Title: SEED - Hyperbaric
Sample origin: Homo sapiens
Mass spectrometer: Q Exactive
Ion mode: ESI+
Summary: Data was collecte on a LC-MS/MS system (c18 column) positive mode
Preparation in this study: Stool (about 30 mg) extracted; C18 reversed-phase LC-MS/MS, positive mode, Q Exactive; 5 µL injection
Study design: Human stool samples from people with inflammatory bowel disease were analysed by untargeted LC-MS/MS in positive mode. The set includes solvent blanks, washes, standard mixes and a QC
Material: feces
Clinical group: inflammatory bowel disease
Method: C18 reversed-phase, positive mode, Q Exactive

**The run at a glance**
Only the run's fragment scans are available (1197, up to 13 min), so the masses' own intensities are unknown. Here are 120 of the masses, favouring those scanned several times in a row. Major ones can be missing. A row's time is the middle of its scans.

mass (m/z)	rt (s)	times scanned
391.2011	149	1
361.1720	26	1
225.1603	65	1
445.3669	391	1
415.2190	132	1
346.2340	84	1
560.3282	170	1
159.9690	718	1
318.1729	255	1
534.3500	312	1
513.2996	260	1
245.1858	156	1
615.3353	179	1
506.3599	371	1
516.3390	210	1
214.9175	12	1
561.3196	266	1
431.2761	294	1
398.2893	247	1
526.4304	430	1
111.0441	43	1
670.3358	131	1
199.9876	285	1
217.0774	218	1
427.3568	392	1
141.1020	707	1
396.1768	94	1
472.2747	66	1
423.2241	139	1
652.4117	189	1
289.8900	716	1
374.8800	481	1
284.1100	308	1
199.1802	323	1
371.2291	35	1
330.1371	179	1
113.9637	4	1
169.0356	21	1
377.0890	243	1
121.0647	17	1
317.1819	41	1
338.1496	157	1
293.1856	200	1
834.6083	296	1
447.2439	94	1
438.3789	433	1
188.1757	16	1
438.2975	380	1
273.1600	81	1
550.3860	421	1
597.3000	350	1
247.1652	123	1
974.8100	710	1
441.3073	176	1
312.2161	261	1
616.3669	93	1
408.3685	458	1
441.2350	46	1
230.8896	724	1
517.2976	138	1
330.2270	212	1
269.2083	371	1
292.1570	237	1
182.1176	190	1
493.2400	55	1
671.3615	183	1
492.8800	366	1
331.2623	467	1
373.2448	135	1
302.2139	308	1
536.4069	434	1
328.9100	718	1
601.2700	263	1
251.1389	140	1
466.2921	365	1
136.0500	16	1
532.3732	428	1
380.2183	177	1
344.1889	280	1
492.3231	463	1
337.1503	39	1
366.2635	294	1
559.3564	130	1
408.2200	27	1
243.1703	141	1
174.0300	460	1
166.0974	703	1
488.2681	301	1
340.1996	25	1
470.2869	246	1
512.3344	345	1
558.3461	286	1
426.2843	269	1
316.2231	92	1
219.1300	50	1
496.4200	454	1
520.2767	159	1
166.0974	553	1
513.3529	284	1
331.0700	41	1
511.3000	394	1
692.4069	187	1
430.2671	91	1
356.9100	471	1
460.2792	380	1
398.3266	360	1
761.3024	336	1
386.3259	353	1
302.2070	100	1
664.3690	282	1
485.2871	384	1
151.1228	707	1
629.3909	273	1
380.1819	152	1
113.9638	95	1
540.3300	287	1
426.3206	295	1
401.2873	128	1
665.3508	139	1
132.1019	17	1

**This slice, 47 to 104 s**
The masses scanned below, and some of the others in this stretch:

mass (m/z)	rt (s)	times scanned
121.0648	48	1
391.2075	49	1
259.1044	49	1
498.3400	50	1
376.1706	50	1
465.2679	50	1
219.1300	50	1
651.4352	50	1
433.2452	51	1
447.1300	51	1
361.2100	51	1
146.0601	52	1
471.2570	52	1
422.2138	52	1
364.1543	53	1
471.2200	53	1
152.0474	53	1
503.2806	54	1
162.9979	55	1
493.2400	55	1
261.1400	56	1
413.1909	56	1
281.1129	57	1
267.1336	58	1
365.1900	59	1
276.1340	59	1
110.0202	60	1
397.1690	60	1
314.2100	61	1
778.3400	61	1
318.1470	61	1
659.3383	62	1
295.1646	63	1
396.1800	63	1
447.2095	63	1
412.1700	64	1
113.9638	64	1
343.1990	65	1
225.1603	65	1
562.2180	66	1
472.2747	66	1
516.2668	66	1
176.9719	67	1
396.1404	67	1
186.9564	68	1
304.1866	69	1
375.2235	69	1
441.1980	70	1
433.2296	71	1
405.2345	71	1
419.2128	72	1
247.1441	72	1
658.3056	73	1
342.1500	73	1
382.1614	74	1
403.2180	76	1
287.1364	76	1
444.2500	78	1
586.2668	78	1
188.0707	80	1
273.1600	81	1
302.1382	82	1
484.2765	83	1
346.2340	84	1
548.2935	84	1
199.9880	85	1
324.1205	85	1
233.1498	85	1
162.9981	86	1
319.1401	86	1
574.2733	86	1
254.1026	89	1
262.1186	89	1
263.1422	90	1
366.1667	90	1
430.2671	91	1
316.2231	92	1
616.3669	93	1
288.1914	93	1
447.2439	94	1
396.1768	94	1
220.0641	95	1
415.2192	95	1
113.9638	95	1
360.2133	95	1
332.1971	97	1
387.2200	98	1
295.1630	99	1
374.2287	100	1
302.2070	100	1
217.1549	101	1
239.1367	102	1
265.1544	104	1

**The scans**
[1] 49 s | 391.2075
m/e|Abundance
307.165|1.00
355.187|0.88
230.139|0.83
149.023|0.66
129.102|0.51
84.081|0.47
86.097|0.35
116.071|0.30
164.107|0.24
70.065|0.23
Likely formula C17H30N2O8 ([M+H]+, ion C17H31N2O8+). This scan alone may not settle the call.
Assigned peaks: 355.187 C17H27N2O6+; 307.165 C16H23N2O4+; 230.139 C11H20NO4+; 164.107 C10H14NO+; 149.023 C8H5O3+; 129.102 C6H13N2O+; 116.071 C5H10NO2+; 86.097 C5H12N+; 84.081 C5H10N+; 70.065 C4H8N+

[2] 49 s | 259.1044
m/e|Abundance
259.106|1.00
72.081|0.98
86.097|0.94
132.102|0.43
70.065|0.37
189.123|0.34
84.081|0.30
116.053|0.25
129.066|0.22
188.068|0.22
Low-mass fragments fit 132.102 C6H14NO2+, 129.066 C5H9N2O2+, 86.097 C5H12N+, 84.081 C5H10N+, 72.081 C4H10N+, 70.065 C4H8N+. Possible markers: 86.097 (leucine or isoleucine immonium), 84.081 (lysine or pipecolate immonium), 70.065 (proline immonium).

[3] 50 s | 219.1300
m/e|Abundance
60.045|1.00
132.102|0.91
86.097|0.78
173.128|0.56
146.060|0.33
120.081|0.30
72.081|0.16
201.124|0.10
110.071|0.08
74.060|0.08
No annotation.

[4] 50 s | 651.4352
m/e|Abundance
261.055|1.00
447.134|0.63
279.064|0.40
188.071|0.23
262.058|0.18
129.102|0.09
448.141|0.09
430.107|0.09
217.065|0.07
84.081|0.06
Low-mass fragments fit 129.102 C6H13N2O+, 84.081 C5H10N+.

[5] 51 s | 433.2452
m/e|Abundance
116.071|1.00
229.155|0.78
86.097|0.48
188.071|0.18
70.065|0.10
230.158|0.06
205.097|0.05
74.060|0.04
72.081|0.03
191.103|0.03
Low-mass fragments fit 116.071 C5H10NO2+, 86.097 C5H12N+, 70.065 C4H8N+. Possible markers: 86.097 (leucine or isoleucine immonium).

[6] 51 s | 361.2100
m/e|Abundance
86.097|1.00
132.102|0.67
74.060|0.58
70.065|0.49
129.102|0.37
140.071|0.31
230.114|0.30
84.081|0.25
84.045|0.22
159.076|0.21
Low-mass fragments fit 159.076 C6H11N2O3+, 140.071 C7H10NO2+, 132.102 C6H14NO2+, 129.102 C6H13N2O+, 86.097 C5H12N+, 84.081 C5H10N+, 84.045 C4H6NO+, 74.060 C3H8NO+, 70.065 C4H8N+. Possible markers: 86.097 (leucine or isoleucine immonium), 84.081 (lysine or pipecolate immonium), 84.045 (glutamate or glutamine fragment).

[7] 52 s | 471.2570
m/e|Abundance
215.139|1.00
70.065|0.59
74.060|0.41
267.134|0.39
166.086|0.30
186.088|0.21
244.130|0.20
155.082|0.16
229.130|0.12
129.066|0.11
Likely formula C20H34N6O7 ([M+H]+, ion C20H35N6O7+). Likely class: Polypeptides. This scan alone may not settle the call.
Assigned peaks: 267.134 C13H19N2O4+; 244.130 C10H18N3O4+; 229.130 C9H17N4O3+; 215.139 C10H19N2O3+; 186.088 C7H12N3O3+; 166.086 C9H12NO2+; 155.082 C7H11N2O2+; 129.066 C5H9N2O2+; 74.060 C3H8NO+; 70.065 C4H8N+

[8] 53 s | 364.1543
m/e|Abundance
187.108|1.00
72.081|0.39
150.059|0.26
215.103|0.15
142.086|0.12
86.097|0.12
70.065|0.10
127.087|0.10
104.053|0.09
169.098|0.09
[M+H]+ of C14H25N3O6S; a weak lead is Val-Asp-Met, CSCCC(NC(=O)C(CC(=O)O)NC(=O)C(N)C(C)C)C(=O)O or something close to it. Likely class: Polypeptides.
Assigned peaks: 215.103 C9H15N2O4+; 187.108 C8H15N2O3+; 169.098 C8H13N2O2+; 150.059 C5H12NO2S+; 142.086 C7H12NO2+; 127.087 C6H11N2O+; 104.053 C4H10NS+; 86.097 C5H12N+; 72.081 C4H10N+; 70.065 C4H8N+

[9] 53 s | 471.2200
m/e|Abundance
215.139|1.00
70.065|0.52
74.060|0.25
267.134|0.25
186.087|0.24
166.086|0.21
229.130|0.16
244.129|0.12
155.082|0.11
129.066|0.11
Low-mass fragments fit 166.086 C9H12NO2+, 129.066 C5H9N2O2+, 74.060 C3H8NO+, 70.065 C4H8N+. Possible markers: 70.065 (proline immonium). Tentative formulas, best first: C19H31N6O8+ 0.10.

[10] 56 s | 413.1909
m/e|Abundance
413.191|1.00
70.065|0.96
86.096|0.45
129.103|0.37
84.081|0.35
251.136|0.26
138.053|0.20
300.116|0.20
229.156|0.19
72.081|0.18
Low-mass fragments fit 129.103 C6H13N2O+, 86.096 C5H12N+, 84.081 C5H10N+, 72.081 C4H10N+, 70.065 C4H8N+. Possible markers: 86.096 (leucine or isoleucine immonium), 84.081 (lysine or pipecolate immonium), 70.065 (proline immonium).

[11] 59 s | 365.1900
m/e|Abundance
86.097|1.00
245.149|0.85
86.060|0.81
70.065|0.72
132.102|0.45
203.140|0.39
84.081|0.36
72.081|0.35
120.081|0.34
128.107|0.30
Best ion formula, uncertain: C15H29N2O8+. This scan alone may not settle the call.
Assigned peaks: 245.149 C11H21N2O4+; 203.140 C9H19N2O3+; 132.102 C6H14NO2+; 128.107 C7H14NO+; 120.081 C8H10N+; 86.097 C5H12N+; 86.060 C4H8NO+; 84.081 C5H10N+; 72.081 C4H10N+; 70.065 C4H8N+

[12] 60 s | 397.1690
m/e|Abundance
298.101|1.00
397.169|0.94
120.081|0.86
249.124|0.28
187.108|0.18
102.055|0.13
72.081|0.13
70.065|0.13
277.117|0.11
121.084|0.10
Likely formula C15H26N4O7 ([M+Na]+, ion C15H26N4NaO7+). Another ion of the same compound would help confirm this.
Assigned peaks: 397.169 C15H26N4NaO7+ precursor; 298.101 C10H17N3NaO6+; 249.124 C13H17N2O3+; 187.108 C8H15N2O3+; 120.081 C8H10N+; 102.055 C4H8NO2+; 72.081 C4H10N+; 70.065 C4H8N+

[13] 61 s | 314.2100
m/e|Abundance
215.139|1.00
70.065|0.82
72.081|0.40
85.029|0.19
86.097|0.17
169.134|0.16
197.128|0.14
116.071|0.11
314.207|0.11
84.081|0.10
Low-mass fragments fit 116.071 C5H10NO2+, 86.097 C5H12N+, 85.029 C4H5O2+, 84.081 C5H10N+, 72.081 C4H10N+, 70.065 C4H8N+. Possible markers: 86.097 (leucine or isoleucine immonium), 70.065 (proline immonium).

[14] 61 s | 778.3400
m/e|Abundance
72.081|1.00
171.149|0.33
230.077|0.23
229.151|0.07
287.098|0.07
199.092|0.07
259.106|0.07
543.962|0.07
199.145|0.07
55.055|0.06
Low-mass fragments fit 171.149 C9H19N2O+, 72.081 C4H10N+, 55.055 C4H7+.

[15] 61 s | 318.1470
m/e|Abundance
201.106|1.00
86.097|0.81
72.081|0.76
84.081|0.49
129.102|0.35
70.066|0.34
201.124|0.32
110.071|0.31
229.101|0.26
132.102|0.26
Low-mass fragments fit 132.102 C6H14NO2+, 129.102 C6H13N2O+, 110.071 C5H8N3+, 86.097 C5H12N+, 84.081 C5H10N+, 72.081 C4H10N+, 70.066 C4H8N+. Possible markers: 110.071 (histidine immonium), 86.097 (leucine or isoleucine immonium), 84.081 (lysine or pipecolate immonium).

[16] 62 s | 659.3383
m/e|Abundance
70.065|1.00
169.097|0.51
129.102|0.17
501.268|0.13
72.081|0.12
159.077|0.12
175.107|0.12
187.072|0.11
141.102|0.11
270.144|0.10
Likely formula C27H46N8O11 ([M+H]+, ion C27H47N8O11+). Likely class: Polypeptides.
Assigned peaks: 270.144 C12H20N3O4+; 187.072 C7H11N2O4+; 175.107 C7H15N2O3+; 169.097 C8H13N2O2+; 159.077 C6H11N2O3+; 141.102 C7H13N2O+; 129.102 C6H13N2O+; 72.081 C4H10N+; 70.065 C4H8N+

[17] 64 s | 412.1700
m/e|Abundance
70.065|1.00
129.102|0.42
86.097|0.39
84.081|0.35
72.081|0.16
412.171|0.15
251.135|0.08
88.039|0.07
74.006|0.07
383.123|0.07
Best ion formula, uncertain: C16H27N3NaO8+. Another ion of the same compound would help confirm this.
Assigned peaks: 412.171 C16H27N3NaO8+ precursor; 129.102 C6H13N2O+; 88.039 C3H6NO2+; 86.097 C5H12N+; 84.081 C5H10N+; 72.081 C4H10N+; 70.065 C4H8N+

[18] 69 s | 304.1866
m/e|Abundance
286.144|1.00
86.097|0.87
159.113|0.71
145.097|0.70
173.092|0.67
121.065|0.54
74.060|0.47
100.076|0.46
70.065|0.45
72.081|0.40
Best ion formula, uncertain: C13H26N3O5+.
Candidates for C13H25N3O5 [M+H]+, with the chance of each: Thr-Ala-Ile, CCC(C)C(NC(=O)C(C)NC(=O)C(N)C(C)O)C(=O)O (0.15); Thr-Ala-Leu, CC(C)CC(NC(=O)C(C)NC(=O)C(N)C(C)O)C(=O)O (0.14); Ala-Thr-Leu, CC(C)CC(NC(=O)C(NC(=O)C(C)N)C(C)O)C(=O)O (0.09); Ala-Thr-Ile, CCC(C)C(NC(=O)C(NC(=O)C(C)N)C(C)O)C(=O)O (0.03); something else (0.59)
Assigned peaks: 173.092 C7H13N2O3+; 159.113 C7H15N2O2+; 145.097 C6H13N2O2+; 121.065 C8H9O+; 100.076 C5H10NO+; 86.097 C5H12N+; 74.060 C3H8NO+; 72.081 C4H10N+; 70.065 C4H8N+

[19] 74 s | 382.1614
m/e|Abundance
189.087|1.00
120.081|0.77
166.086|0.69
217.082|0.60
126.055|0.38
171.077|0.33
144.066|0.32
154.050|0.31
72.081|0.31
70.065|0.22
[M+H]+ of C17H23N3O7; probably Ser-Glu-Phe, NC(CO)C(=O)NC(CCC(=O)O)C(=O)NC(Cc1ccccc1)C(=O)O or a near isomer.
Assigned peaks: 217.082 C8H13N2O5+; 189.087 C7H13N2O4+; 171.077 C7H11N2O3+; 166.086 C9H12NO2+; 154.050 C7H8NO3+; 144.066 C6H10NO3+; 126.055 C6H8NO2+; 120.081 C8H10N+; 72.081 C4H10N+; 70.065 C4H8N+

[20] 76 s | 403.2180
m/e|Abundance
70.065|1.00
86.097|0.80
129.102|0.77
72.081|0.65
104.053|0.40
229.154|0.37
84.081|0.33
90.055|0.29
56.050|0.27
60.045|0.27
Low-mass fragments fit 129.102 C6H13N2O+, 90.055 C3H8NO2+, 86.097 C5H12N+, 84.081 C5H10N+, 72.081 C4H10N+, 70.065 C4H8N+, 60.045 C2H6NO+, 56.050 C3H6N+. Possible markers: 86.097 (leucine or isoleucine immonium), 84.081 (lysine or pipecolate immonium), 70.065 (proline immonium). Tentative formulas, best first: C17H31N4O7+ 0.23.

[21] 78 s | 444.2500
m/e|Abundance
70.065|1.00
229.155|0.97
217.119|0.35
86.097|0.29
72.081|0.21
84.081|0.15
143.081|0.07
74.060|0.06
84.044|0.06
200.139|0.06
Low-mass fragments fit 143.081 C6H11N2O2+, 86.097 C5H12N+, 84.081 C5H10N+, 84.044 C4H6NO+, 74.060 C3H8NO+, 72.081 C4H10N+, 70.065 C4H8N+. Possible markers: 86.097 (leucine or isoleucine immonium), 70.065 (proline immonium). Tentative formulas, best first: C24H34N3O5+ 0.08.

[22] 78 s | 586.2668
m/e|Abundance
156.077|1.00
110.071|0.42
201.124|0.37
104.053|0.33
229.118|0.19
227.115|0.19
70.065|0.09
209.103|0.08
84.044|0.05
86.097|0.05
Low-mass fragments fit 156.077 C6H10N3O2+, 110.071 C5H8N3+, 86.097 C5H12N+, 84.044 C4H6NO+, 70.065 C4H8N+. Possible markers: 110.071 (histidine immonium).

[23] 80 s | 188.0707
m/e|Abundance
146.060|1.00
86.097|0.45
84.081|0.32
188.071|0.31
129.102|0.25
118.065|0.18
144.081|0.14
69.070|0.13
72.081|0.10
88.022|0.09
Ion formula C11H10NO2+; adduct and structure open. This scan alone may not settle the call.
Assigned peaks: 188.071 C11H10NO2+ precursor; 146.060 C9H8NO+; 144.081 C10H10N+; 118.065 C8H8N+

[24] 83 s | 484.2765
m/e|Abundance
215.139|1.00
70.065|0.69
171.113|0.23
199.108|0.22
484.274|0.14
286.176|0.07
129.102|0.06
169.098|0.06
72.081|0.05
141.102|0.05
Likely formula C22H37N5O7 ([M+H]+, ion C22H38N5O7+). Likely class: Polypeptides.
Candidates for C22H37N5O7 [M+H]+, with the chance of each: CC(NC(=O)C1CCCN1C(=O)C(N)C(C)O)C(=O)N1CCCC1C(=O)NC(C(=O)O)C(C)C (in silico) (0.22); something else (0.78)
Assigned peaks: 484.274 C22H38N5O7+ precursor; 286.176 C13H24N3O4+; 215.139 C10H19N2O3+; 199.108 C9H15N2O3+; 171.113 C8H15N2O2+; 169.098 C8H13N2O2+; 141.102 C7H13N2O+; 129.102 C6H13N2O+; 72.081 C4H10N+; 70.065 C4H8N+

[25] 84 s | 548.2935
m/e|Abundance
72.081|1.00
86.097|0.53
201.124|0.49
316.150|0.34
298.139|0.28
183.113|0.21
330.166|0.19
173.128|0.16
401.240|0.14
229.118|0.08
Likely formula C23H41N5O10 ([M+H]+, ion C23H42N5O10+).
Assigned peaks: 330.166 C14H24N3O6+; 316.150 C13H22N3O6+; 298.139 C13H20N3O5+; 229.118 C10H17N2O4+; 201.124 C9H17N2O3+; 183.113 C9H15N2O2+; 173.128 C8H17N2O2+; 86.097 C5H12N+; 72.081 C4H10N+

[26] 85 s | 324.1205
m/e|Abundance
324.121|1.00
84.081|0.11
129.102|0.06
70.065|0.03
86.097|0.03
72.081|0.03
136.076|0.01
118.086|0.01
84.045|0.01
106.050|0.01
Likely formula C17H19NO4 ([M+Na]+, ion C17H19NNaO4+). Likely class: Phenanthrenes and derivatives. Another ion of the same compound would help confirm this.
Assigned peaks: 324.121 C17H19NNaO4+ precursor; 136.076 C8H10NO+; 118.086 C5H12NO2+; 106.050 C3H8NO3+; 86.097 C5H12N+; 84.081 C5H10N+; 84.045 C4H6NO+; 72.081 C4H10N+; 70.065 C4H8N+

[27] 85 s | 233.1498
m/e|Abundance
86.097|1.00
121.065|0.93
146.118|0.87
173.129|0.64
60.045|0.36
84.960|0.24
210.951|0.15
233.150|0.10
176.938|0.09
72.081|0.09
Likely formula C10H20N2O4 ([M+H]+, ion C10H21N2O4+). Likely class: Carboxylic acids and derivatives.
Candidates for C10H20N2O4 [M+H]+, with the chance of each: CCC(C)C(NC(=O)C(N)CO)C(=O)OC (in silico) (0.12); something else (0.88)
Assigned peaks: 233.150 C10H21N2O4+ precursor; 173.129 C8H17N2O2+; 146.118 C7H16NO2+; 121.065 C8H9O+; 86.097 C5H12N+; 72.081 C4H10N+; 60.045 C2H6NO+

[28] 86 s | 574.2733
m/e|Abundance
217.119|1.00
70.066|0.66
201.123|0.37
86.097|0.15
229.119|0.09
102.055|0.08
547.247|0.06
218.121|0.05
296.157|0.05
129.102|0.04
Likely formula C24H39N5O11 ([M+H]+, ion C24H40N5O11+). Likely class: Polypeptides.
Assigned peaks: 296.157 C9H22N5O6+; 229.119 C10H17N2O4+; 217.119 C9H17N2O4+; 201.123 C9H17N2O3+; 129.102 C6H13N2O+; 102.055 C4H8NO2+; 86.097 C5H12N+; 70.066 C4H8N+

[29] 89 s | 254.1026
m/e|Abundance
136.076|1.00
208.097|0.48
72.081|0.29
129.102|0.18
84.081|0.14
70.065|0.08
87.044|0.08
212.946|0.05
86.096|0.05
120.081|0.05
[M+H]+ of C12H15NO5, probably N-Lactoyl-tyrosine (N-Lac-Tyr), CC(O)C(=O)NC(Cc1ccc(O)cc1)C(=O)O. Likely class: Carboxylic acids and derivatives.
Candidates for C12H15NO5 [M+H]+, with the chance of each: N-Lactoyl-tyrosine (N-Lac-Tyr), CC(O)C(=O)NC(Cc1ccc(O)cc1)C(=O)O (0.83); something else (0.17)
Assigned peaks: 208.097 C11H14NO3+; 136.076 C8H10NO+ tyrosine immonium; 120.081 C8H10N+ phenylalanine immonium; 87.044 C4H7O2+; 86.096 C5H12N+; 84.081 C5H10N+; 72.081 C4H10N+; 70.065 C4H8N+

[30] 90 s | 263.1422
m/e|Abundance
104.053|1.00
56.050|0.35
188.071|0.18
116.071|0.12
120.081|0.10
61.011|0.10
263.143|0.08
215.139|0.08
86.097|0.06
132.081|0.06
Likely formula C11H22N2O3S ([M+H]+, ion C11H23N2O3S+). Likely class: Carboxylic acids and derivatives.
Assigned peaks: 263.143 C11H23N2O3S+ precursor; 215.139 C10H19N2O3+; 132.081 C9H10N+; 120.081 C8H10N+; 116.071 C5H10NO2+; 104.053 C4H10NS+; 86.097 C5H12N+; 61.011 C2H5S+; 56.050 C3H6N+

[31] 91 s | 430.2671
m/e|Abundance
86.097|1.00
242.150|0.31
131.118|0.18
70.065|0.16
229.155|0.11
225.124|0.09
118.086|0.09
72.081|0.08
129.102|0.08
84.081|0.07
Low-mass fragments fit 131.118 C6H15N2O+, 129.102 C6H13N2O+, 118.086 C5H12NO2+, 86.097 C5H12N+, 84.081 C5H10N+, 72.081 C4H10N+, 70.065 C4H8N+. Possible markers: 86.097 (leucine or isoleucine immonium), 70.065 (proline immonium).

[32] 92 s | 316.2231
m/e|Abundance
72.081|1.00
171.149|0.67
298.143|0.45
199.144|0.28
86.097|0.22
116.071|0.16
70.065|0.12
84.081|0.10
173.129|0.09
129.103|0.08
[M+H]+ of C15H29N3O4; a weak lead is CC(C)C(N)C(=O)NC(C(=O)NC(C(=O)O)C(C)C)C(C)C or something close to it. Likely class: Polypeptides.
Assigned peaks: 199.144 C10H19N2O2+; 173.129 C8H17N2O2+; 171.149 C9H19N2O+; 129.103 C6H13N2O+; 116.071 C5H10NO2+; 86.097 C5H12N+; 84.081 C5H10N+; 72.081 C4H10N+; 70.065 C4H8N+

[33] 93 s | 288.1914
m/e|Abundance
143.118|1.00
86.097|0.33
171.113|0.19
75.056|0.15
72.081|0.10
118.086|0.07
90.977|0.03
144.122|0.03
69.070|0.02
Likely formula C13H25N3O4 ([M+H]+, ion C13H26N3O4+).
Candidates for C13H25N3O4 [M+H]+, with the chance of each: Gly-Ile-Val, CCC(C)C(NC(=O)CN)C(=O)NC(C(=O)O)C(C)C (0.23); Gly-Leu-Val, CC(C)CC(NC(=O)CN)C(=O)NC(C(=O)O)C(C)C (0.07); something else (0.70)
Assigned peaks: 171.113 C8H15N2O2+; 143.118 C7H15N2O+; 118.086 C5H12NO2+; 86.097 C5H12N+; 75.056 C2H7N2O+; 72.081 C4H10N+

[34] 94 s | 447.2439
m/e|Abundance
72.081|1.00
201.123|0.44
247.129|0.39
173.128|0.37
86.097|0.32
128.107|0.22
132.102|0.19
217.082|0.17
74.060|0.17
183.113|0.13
Likely formula C19H34N4O8 ([M+H]+, ion C19H35N4O8+).
Assigned peaks: 247.129 C10H19N2O5+; 217.082 C8H13N2O5+; 201.123 C9H17N2O3+; 183.113 C9H15N2O2+; 173.128 C8H17N2O2+; 132.102 C6H14NO2+; 128.107 C7H14NO+; 86.097 C5H12N+; 74.060 C3H8NO+; 72.081 C4H10N+

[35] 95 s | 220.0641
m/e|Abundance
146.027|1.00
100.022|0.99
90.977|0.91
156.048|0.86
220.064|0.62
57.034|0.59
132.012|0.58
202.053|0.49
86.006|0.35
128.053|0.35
Best ion formula, uncertain: C8H14NO4S+.
Candidates for C8H13NO4S [M+H]+, with the chance of each: CC1=NC2C(OC(CO)C(O)C2O)S1 (0.23); something else (0.77)
Assigned peaks: 220.064 C8H14NO4S+ precursor; 202.053 C8H12NO3S+; 156.048 C7H10NOS+; 146.027 C5H8NO2S+; 132.012 C4H6NO2S+; 128.053 C6H10NS+; 100.022 C4H6NS+; 86.006 C3H4NS+; 57.034 C3H5O+

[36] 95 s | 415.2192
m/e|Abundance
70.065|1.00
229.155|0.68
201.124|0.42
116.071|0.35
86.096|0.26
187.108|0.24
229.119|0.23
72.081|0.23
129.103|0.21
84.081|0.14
Likely formula C18H30N4O7 ([M+H]+, ion C18H31N4O7+).
Assigned peaks: 229.155 C11H21N2O3+; 229.119 C10H17N2O4+; 201.124 C9H17N2O3+; 187.108 C8H15N2O3+; 129.103 C6H13N2O+; 116.071 C5H10NO2+; 86.096 C5H12N+; 84.081 C5H10N+; 72.081 C4H10N+; 70.065 C4H8N+

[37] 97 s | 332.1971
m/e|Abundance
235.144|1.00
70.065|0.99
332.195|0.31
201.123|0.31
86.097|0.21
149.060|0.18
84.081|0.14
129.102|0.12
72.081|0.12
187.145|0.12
Best ion formula, uncertain: C18H26N3O3+. The call may need more than this one scan.
Candidates for C18H25N3O3 [M+H]+, with the chance of each: CN(C)CCCCC(NC(=O)Cc1c[nH]c2ccccc12)C(=O)O (in silico) (0.11); something else (0.89)
Assigned peaks: 332.195 C18H26N3O3+ precursor; 235.144 C13H19N2O2+; 201.123 C9H17N2O3+; 149.060 C9H9O2+; 129.102 C6H13N2O+; 86.097 C5H12N+; 84.081 C5H10N+; 72.081 C4H10N+; 70.065 C4H8N+

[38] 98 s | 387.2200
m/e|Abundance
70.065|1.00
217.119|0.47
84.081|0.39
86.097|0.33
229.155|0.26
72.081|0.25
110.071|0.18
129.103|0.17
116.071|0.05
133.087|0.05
Low-mass fragments fit 129.103 C6H13N2O+, 116.071 C5H10NO2+, 110.071 C5H8N3+, 86.097 C5H12N+, 84.081 C5H10N+, 72.081 C4H10N+, 70.065 C4H8N+. Possible markers: 110.071 (histidine immonium), 86.097 (leucine or isoleucine immonium), 84.081 (lysine or pipecolate immonium).

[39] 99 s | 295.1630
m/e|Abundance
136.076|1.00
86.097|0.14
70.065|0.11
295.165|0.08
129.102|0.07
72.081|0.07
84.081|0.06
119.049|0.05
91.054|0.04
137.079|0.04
Low-mass fragments fit 129.102 C6H13N2O+, 86.097 C5H12N+, 84.081 C5H10N+, 72.081 C4H10N+, 70.065 C4H8N+. Tentative formulas, best first: C13H24N2NaO4+ 0.11.

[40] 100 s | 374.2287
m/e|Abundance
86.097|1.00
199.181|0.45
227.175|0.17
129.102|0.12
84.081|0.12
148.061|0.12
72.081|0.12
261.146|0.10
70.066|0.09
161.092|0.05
[M+H]+ of C17H31N3O6; a weak lead is Ile-Ile-Glu, CCC(C)C(N)C(=O)NC(C(=O)NC(CCC(=O)O)C(=O)O)C(C)CC or something close to it.
Candidates for C17H31N3O6 [M+H]+, with the chance of each: Ile-Ile-Glu, CCC(C)C(N)C(=O)NC(C(=O)NC(CCC(=O)O)C(=O)O)C(C)CC (0.16); Leu-Leu-Glu, CC(C)CC(N)C(=O)NC(CC(C)C)C(=O)NC(CCC(=O)O)C(=O)O (0.10); Ile-Leu-Glu, CCC(C)C(N)C(=O)NC(CC(C)C)C(=O)NC(CCC(=O)O)C(=O)O (0.07); Leu-Ile-Glu, CCC(C)C(NC(=O)C(N)CC(C)C)C(=O)NC(CCC(=O)O)C(=O)O (0.05); something else (0.62)
Assigned peaks: 261.146 C11H21N2O5+; 227.175 C12H23N2O2+; 199.181 C11H23N2O+; 161.092 C6H13N2O3+; 148.061 C5H10NO4+; 129.102 C6H13N2O+; 86.097 C5H12N+; 84.081 C5H10N+; 72.081 C4H10N+; 70.066 C4H8N+

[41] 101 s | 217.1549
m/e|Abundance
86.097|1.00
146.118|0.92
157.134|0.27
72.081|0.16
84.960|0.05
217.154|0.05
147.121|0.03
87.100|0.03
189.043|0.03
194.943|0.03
Likely formula C10H20N2O3 ([M+H]+, ion C10H21N2O3+). Likely class: Carboxylic acids and derivatives.
Assigned peaks: 217.154 C10H21N2O3+ precursor; 157.134 C8H17N2O+; 146.118 C7H16NO2+; 86.097 C5H12N+; 72.081 C4H10N+

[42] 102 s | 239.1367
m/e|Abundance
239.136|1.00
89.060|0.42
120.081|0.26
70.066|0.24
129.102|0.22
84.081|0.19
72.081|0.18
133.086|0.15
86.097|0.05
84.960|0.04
Elutes with scan 41, and the two masses fit one molecule, C10H20N2O3, as [M+H]+ there and [M+Na]+ here. So this ion is probably C10H20N2NaO3+.
Assigned peaks: 239.136 C10H20N2NaO3+ precursor; 133.086 C6H13O3+; 129.102 C6H13N2O+; 120.081 C8H10N+; 89.060 C4H9O2+; 86.097 C5H12N+; 84.081 C5H10N+; 72.081 C4H10N+; 70.066 C4H8N+

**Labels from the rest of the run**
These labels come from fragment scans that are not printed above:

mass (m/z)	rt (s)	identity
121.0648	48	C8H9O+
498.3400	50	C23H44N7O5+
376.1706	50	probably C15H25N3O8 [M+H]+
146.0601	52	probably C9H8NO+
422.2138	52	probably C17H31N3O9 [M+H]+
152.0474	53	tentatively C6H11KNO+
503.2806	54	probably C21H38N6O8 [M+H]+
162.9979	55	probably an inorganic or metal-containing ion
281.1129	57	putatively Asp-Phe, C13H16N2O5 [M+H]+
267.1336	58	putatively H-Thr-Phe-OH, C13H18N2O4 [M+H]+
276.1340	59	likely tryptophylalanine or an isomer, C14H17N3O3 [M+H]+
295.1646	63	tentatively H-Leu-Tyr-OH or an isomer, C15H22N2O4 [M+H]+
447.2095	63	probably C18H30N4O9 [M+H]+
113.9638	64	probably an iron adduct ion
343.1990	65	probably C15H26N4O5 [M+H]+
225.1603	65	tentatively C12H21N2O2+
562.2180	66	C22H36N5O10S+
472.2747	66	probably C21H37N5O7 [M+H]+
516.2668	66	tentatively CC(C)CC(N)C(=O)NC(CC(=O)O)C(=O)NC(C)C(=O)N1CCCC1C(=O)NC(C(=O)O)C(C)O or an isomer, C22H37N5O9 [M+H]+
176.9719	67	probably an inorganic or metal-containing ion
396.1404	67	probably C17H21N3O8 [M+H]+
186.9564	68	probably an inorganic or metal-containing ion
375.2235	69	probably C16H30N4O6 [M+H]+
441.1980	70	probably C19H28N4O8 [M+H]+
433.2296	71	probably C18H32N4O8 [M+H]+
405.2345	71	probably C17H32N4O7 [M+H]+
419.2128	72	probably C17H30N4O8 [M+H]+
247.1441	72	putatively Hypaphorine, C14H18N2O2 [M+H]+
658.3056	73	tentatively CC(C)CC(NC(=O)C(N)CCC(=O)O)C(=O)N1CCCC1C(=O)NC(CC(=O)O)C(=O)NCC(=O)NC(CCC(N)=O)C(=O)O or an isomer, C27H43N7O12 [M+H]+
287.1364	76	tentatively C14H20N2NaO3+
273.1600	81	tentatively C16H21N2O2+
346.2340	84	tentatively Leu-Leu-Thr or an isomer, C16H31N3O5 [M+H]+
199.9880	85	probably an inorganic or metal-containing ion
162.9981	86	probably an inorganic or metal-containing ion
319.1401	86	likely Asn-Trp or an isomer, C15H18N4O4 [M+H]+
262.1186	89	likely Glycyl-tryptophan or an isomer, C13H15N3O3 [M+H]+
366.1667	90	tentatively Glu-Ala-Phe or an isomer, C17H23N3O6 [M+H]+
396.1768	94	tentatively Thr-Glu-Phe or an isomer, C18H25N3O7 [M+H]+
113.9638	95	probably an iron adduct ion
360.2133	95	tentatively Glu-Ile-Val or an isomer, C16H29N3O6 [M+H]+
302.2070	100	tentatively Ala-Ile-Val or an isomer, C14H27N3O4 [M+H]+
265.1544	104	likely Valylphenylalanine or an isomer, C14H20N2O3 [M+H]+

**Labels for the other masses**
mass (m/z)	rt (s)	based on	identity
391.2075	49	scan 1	probably C17H30N2O8 [M+H]+
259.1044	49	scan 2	unknown
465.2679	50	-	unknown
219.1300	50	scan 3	unknown
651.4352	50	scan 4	unknown
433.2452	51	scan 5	unknown
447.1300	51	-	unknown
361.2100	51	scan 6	unknown
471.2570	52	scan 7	probably C20H34N6O7 [M+H]+
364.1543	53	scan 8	tentatively Val-Asp-Met or an isomer, C14H25N3O6S [M+H]+
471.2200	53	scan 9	unknown
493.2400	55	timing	probably [M+Na]+ of the molecule that gives 471.2570 (C20H34N6O7)
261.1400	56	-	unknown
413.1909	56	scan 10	unknown
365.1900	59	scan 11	tentatively C15H29N2O8+
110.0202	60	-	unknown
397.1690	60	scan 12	probably C15H26N4O7 [M+Na]+
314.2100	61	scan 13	unknown
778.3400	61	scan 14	unknown
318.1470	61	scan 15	unknown
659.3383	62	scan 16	probably C27H46N8O11 [M+H]+
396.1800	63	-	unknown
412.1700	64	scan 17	tentatively C16H27N3NaO8+
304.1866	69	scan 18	tentatively C13H26N3O5+
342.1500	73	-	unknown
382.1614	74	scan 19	likely Ser-Glu-Phe or an isomer, C17H23N3O7 [M+H]+
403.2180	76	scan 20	unknown
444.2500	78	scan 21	unknown
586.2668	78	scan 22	unknown
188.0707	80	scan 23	probably C11H10NO2+
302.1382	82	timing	probably [M+H]+ of the molecule that gives 324.1205 (C17H19NO4)
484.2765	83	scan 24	probably C22H37N5O7 [M+H]+
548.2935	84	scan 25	probably C23H41N5O10 [M+H]+
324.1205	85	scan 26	probably C17H19NO4 [M+Na]+
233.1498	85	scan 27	probably C10H20N2O4 [M+H]+
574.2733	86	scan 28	probably C24H39N5O11 [M+H]+
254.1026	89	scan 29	likely N-Lactoyl-tyrosine (N-Lac-Tyr), C12H15NO5 [M+H]+
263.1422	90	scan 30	probably C11H22N2O3S [M+H]+
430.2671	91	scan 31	unknown
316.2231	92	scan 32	tentatively CC(C)C(N)C(=O)NC(C(=O)NC(C(=O)O)C(C)C)C(C)C or an isomer, C15H29N3O4 [M+H]+
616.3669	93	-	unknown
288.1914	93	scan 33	probably C13H25N3O4 [M+H]+
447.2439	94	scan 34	probably C19H34N4O8 [M+H]+
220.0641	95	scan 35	tentatively C8H14NO4S+
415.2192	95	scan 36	probably C18H30N4O7 [M+H]+
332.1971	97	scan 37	tentatively C18H26N3O3+
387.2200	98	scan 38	unknown
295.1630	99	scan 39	unknown
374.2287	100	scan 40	tentatively Ile-Ile-Glu or an isomer, C17H31N3O6 [M+H]+
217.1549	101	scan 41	probably C10H20N2O3 [M+H]+
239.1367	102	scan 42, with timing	probably [M+Na]+ of the molecule that gives 217.1549 (C10H20N2O3)

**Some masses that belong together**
- At 52 s, 2 masses probably come from one molecule, C20H34N6O7: 471.2570 [M+H]+ and 493.2400 [M+Na]+.
- At 85 s, 2 masses probably come from one molecule, C17H19NO4: 324.1205 [M+Na]+ and 302.1382 [M+H]+.
- At 101 s, 2 masses probably come from one molecule, C10H20N2O3: 217.1549 [M+H]+ and 239.1367 [M+Na]+.